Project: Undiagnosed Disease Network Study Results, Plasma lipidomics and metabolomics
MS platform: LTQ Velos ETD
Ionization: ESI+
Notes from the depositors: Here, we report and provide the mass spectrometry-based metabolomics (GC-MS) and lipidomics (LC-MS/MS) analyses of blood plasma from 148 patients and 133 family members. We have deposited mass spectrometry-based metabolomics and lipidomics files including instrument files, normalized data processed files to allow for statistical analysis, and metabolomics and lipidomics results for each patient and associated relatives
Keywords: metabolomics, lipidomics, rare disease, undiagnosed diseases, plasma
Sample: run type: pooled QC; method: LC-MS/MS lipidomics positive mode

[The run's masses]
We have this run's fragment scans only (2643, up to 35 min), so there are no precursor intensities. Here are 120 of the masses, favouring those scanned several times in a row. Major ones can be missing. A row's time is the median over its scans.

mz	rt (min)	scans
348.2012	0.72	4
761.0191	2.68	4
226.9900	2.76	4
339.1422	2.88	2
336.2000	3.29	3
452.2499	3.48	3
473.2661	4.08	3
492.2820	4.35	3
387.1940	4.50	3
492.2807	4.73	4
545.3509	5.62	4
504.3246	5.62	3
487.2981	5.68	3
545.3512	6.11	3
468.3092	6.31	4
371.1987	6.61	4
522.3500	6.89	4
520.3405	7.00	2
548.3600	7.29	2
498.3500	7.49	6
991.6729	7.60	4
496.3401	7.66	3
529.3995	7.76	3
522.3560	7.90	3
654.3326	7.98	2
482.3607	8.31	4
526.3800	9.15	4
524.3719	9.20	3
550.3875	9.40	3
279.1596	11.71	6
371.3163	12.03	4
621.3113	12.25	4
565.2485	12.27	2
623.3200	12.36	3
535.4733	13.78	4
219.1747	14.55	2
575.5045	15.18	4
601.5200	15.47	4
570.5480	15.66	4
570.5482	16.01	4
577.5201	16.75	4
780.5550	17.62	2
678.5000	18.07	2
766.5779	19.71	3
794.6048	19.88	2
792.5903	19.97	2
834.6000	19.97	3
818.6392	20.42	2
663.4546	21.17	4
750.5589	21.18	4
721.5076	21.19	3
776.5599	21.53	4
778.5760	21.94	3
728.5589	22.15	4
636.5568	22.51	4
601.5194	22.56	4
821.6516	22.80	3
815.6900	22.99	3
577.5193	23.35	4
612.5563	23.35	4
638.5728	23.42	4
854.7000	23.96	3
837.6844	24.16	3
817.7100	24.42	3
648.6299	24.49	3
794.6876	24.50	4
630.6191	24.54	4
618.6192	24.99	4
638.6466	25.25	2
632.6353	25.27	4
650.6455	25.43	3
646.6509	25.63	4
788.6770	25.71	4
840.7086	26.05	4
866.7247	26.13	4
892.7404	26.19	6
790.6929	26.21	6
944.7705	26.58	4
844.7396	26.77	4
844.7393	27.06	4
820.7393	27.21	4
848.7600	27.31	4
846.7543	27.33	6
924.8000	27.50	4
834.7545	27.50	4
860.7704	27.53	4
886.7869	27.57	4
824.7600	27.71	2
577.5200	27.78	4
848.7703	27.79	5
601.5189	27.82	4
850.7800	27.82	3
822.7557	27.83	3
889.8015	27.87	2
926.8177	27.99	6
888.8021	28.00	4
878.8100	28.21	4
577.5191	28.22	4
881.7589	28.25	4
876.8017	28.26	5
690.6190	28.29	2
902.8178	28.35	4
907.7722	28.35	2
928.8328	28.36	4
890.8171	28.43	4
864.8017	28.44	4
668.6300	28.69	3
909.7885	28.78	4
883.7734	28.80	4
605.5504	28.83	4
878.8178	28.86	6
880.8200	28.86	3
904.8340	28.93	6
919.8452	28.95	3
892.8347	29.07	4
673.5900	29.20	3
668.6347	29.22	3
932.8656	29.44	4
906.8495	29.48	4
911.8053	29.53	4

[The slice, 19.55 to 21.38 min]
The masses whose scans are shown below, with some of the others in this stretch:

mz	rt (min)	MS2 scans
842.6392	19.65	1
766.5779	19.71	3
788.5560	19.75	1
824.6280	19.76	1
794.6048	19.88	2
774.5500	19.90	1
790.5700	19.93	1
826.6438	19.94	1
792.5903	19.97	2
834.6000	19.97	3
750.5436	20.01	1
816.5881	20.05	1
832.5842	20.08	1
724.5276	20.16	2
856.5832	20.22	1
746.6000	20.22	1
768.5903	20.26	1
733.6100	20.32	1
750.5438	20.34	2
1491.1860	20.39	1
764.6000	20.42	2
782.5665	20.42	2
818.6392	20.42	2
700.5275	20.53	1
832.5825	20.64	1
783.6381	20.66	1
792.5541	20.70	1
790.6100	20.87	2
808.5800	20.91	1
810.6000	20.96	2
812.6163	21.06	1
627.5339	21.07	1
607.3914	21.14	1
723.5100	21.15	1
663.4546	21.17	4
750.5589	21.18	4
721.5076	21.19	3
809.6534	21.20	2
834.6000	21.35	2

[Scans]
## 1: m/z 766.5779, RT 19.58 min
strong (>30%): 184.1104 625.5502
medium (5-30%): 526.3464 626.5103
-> Tentative composition C44H81NO7P+. A better scan would help confirm this.
Peak formulas, by exact mass: 626.5103: C33H73NO7P+ | 184.1104: C6H19NO3P+

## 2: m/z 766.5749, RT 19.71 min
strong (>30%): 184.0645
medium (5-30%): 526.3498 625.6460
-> Likely the lipid PC 36:3 (C44H82NO8P, [M+H-H2O]+).

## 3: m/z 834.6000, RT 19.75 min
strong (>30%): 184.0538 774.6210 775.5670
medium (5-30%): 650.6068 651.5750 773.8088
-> C48H85NO8P+; most likely C48H84NO8P as [M+H]+. No structure assigned. A better scan would help confirm this.
Peak formulas, by exact mass: 775.5670: C46H80O7P+ | 650.6068: C41H80NO4+

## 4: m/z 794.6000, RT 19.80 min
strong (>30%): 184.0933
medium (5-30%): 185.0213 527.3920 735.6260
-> Tentative composition C46H83NO7P+. The selected precursor is its M+2 isotope peak.

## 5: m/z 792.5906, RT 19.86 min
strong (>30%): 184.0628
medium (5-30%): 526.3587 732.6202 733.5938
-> Tentative composition C46H83NO7P+. Some main peaks are unassigned, so the spectrum may be mixed.

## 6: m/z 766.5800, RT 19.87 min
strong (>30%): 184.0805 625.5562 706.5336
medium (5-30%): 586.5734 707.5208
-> Tentative composition C44H81NO7P+. A better scan would help confirm this.
Peak formulas, by exact mass: 706.5336: C42H75O6P+• | 625.5562: C42H73O3+

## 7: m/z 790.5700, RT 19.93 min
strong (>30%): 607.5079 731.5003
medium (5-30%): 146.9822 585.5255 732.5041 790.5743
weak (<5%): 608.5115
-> C44H82NNaO7P+; most likely C44H82NO7P as [M+Na]+. No structure assigned.
Peak formulas, by exact mass: 790.5743: precursor | 731.5003: C41H73NaO7P+ | 146.9822: C2H5NaO4P+

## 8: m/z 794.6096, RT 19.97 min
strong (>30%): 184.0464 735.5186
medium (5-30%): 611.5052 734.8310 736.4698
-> Composition C46H85NO7P+; not identified further. A better scan would help confirm this.

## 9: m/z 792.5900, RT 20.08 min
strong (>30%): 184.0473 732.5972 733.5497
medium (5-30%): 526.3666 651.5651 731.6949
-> Tentative composition C46H83NO7P+.

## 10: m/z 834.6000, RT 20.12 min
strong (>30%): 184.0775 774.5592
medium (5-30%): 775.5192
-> Tentative composition C48H85NO8P+.

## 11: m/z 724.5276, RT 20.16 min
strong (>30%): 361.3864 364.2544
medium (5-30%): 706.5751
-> Tentative composition C41H75NO7P+.

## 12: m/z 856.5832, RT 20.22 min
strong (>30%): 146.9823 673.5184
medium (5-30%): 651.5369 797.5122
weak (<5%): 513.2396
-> A weak lead: PC 40:6, C48H84NO8P, [M+Na]+.
Peak formulas, by exact mass: 797.5122: C45H75NaO8P+ | 513.2396: C27H39NaO6P+ | 146.9823: C2H5NaO4P+

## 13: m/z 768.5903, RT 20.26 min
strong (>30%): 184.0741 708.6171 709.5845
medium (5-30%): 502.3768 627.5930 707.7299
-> Lipid: PC O-36:4 (C44H82NO7P, [M+H]+).
Peak formulas, by exact mass: 184.0741: C5H15NO4P+

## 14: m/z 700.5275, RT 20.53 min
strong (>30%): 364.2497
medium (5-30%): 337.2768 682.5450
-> Tentative composition C39H75NO7P+.
Peak formulas, by exact mass: 364.2497: C21H34NO4+ | 337.2768: C24H35N+•

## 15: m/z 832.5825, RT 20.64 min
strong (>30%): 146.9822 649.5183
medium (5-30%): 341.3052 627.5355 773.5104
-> A weak lead: PC 38:4, C46H84NO8P, [M+Na]+.
Peak formulas, by exact mass: 773.5104: C43H75NaO8P+ | 341.3052: C21H41O3+ | 146.9822: C2H5NaO4P+

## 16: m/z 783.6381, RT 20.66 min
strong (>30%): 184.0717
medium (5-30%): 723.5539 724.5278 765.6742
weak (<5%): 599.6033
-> Tentative composition C45H88N2O6P+. A better scan would help confirm this.

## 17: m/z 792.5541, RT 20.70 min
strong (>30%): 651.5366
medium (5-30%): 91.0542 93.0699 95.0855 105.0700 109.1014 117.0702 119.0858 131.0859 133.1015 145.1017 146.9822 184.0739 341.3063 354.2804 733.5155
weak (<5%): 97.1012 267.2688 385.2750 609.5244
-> Composition C45H79NO8P+; not identified further.
Peak formulas, by exact mass: 733.5155: C43H74O7P+ | 651.5366: C43H71O4+ | 385.2750: C25H37O3+ | 354.2804: C24H36NO+ | 341.3063: C21H41O3+ | 267.2688: C18H35O+ | 184.0739: C5H15NO4P+ | 145.1017: C11H13+ | 133.1015: C10H13+ | 131.0859: C10H11+ | 119.0858: C9H11+ | 117.0702: C9H9+ | 109.1014: C8H13+ | 105.0700: C8H9+ | 97.1012: C7H13+ | 95.0855: C7H11+ | 93.0699: C7H9+ | 91.0542: C7H7+

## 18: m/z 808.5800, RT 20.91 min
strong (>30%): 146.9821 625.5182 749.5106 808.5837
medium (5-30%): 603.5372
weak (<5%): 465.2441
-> Tentative composition C44H84NNaO8P+.
Peak formulas, by exact mass: 808.5837: precursor | 749.5106: C41H75NaO8P+ | 603.5372: C39H71O4+ | 146.9821: C2H5NaO4P+

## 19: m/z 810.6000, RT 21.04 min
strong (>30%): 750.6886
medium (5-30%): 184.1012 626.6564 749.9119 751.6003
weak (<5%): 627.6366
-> Tentative composition C46H85NO8P+. A better scan would help confirm this. Some main peaks are unassigned, so the spectrum may be mixed.

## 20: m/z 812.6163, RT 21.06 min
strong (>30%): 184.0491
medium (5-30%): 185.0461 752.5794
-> Composition C46H87NO8P+; not identified further. A better scan would help confirm this.

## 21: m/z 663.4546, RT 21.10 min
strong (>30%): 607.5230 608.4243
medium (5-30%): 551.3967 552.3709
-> Composition C42H64O4P+; not identified further. A better scan would help confirm this.

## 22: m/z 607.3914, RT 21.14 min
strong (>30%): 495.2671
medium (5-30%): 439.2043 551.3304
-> C38H56O4P+; most likely C38H55O4P as [M+H]+. No structure assigned. Likely class: Organic phosphoric acids and derivatives.
Candidates for C38H55O4P [M+H]+, with the chance of each: CC(C)(C)c1ccc(OP(=O)(Oc2ccc(C(C)(C)C)cc2C(C)(C)C)Oc2ccc(C(C)(C)C)cc2C(C)(C)C)cc1 (in silico) (16%) | (2-tert-butylphenyl) bis(2,4-ditert-butylphenyl) phosphate, CC(C)(C)c1ccc(OP(=O)(Oc2ccccc2C(C)(C)C)Oc2ccc(C(C)(C)C)cc2C(C)(C)C)c(C(C)(C)C)c1 (4%) | none of these (80%)
Peak formulas, by exact mass: 551.3304: C34H48O4P+ | 495.2671: C30H40O4P+ | 439.2043: C26H32O4P+

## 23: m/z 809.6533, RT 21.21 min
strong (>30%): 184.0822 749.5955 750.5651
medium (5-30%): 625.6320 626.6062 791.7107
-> Tentative composition C47H90N2O6P+. A better scan would help confirm this.

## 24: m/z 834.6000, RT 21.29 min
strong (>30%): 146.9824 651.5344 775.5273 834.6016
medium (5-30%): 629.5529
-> Tentative composition C46H86NNaO8P+.
Peak formulas, by exact mass: 834.6016: precursor | 775.5273: C43H77NaO8P+ | 629.5529: C41H73O4+ | 146.9824: C2H5NaO4P+

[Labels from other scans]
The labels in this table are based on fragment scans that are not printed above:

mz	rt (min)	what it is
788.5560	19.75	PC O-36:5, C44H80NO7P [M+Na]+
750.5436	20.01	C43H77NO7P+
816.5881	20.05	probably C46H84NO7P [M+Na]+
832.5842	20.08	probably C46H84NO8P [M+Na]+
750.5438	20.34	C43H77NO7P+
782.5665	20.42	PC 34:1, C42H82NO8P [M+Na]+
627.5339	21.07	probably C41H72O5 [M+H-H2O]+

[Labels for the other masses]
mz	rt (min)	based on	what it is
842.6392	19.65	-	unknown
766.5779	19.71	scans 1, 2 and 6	likely PC 36:3, C44H82NO8P [M+H-H2O]+
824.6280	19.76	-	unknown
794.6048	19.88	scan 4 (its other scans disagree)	perhaps an isotope peak of C46H83NO7P+
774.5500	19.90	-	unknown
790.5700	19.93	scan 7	probably C44H82NO7P [M+Na]+
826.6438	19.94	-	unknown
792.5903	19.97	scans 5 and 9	tentatively C46H83NO7P+ (the spectrum may be mixed)
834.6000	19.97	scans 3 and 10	probably C48H84NO8P [M+H]+
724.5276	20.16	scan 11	tentatively C41H75NO7P+
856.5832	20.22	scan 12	tentatively PC 40:6, C48H84NO8P [M+Na]+
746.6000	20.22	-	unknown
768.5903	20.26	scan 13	PC O-36:4, C44H82NO7P [M+H]+
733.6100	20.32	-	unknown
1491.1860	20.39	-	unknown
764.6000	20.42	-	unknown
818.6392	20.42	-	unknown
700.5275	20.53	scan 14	tentatively C39H75NO7P+
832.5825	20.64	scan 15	tentatively PC 38:4, C46H84NO8P [M+Na]+
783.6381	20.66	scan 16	tentatively C45H88N2O6P+
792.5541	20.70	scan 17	C45H79NO8P+
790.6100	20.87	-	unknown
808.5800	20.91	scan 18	tentatively C44H84NNaO8P+
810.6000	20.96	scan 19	tentatively C46H85NO8P+ (the spectrum may be mixed)
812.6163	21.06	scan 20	probably C46H87NO8P+
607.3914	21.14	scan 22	probably C38H55O4P [M+H]+
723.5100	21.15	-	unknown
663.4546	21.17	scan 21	probably C42H64O4P+
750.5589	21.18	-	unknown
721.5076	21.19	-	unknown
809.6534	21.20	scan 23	tentatively C47H90N2O6P+
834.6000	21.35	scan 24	tentatively C46H86NNaO8P+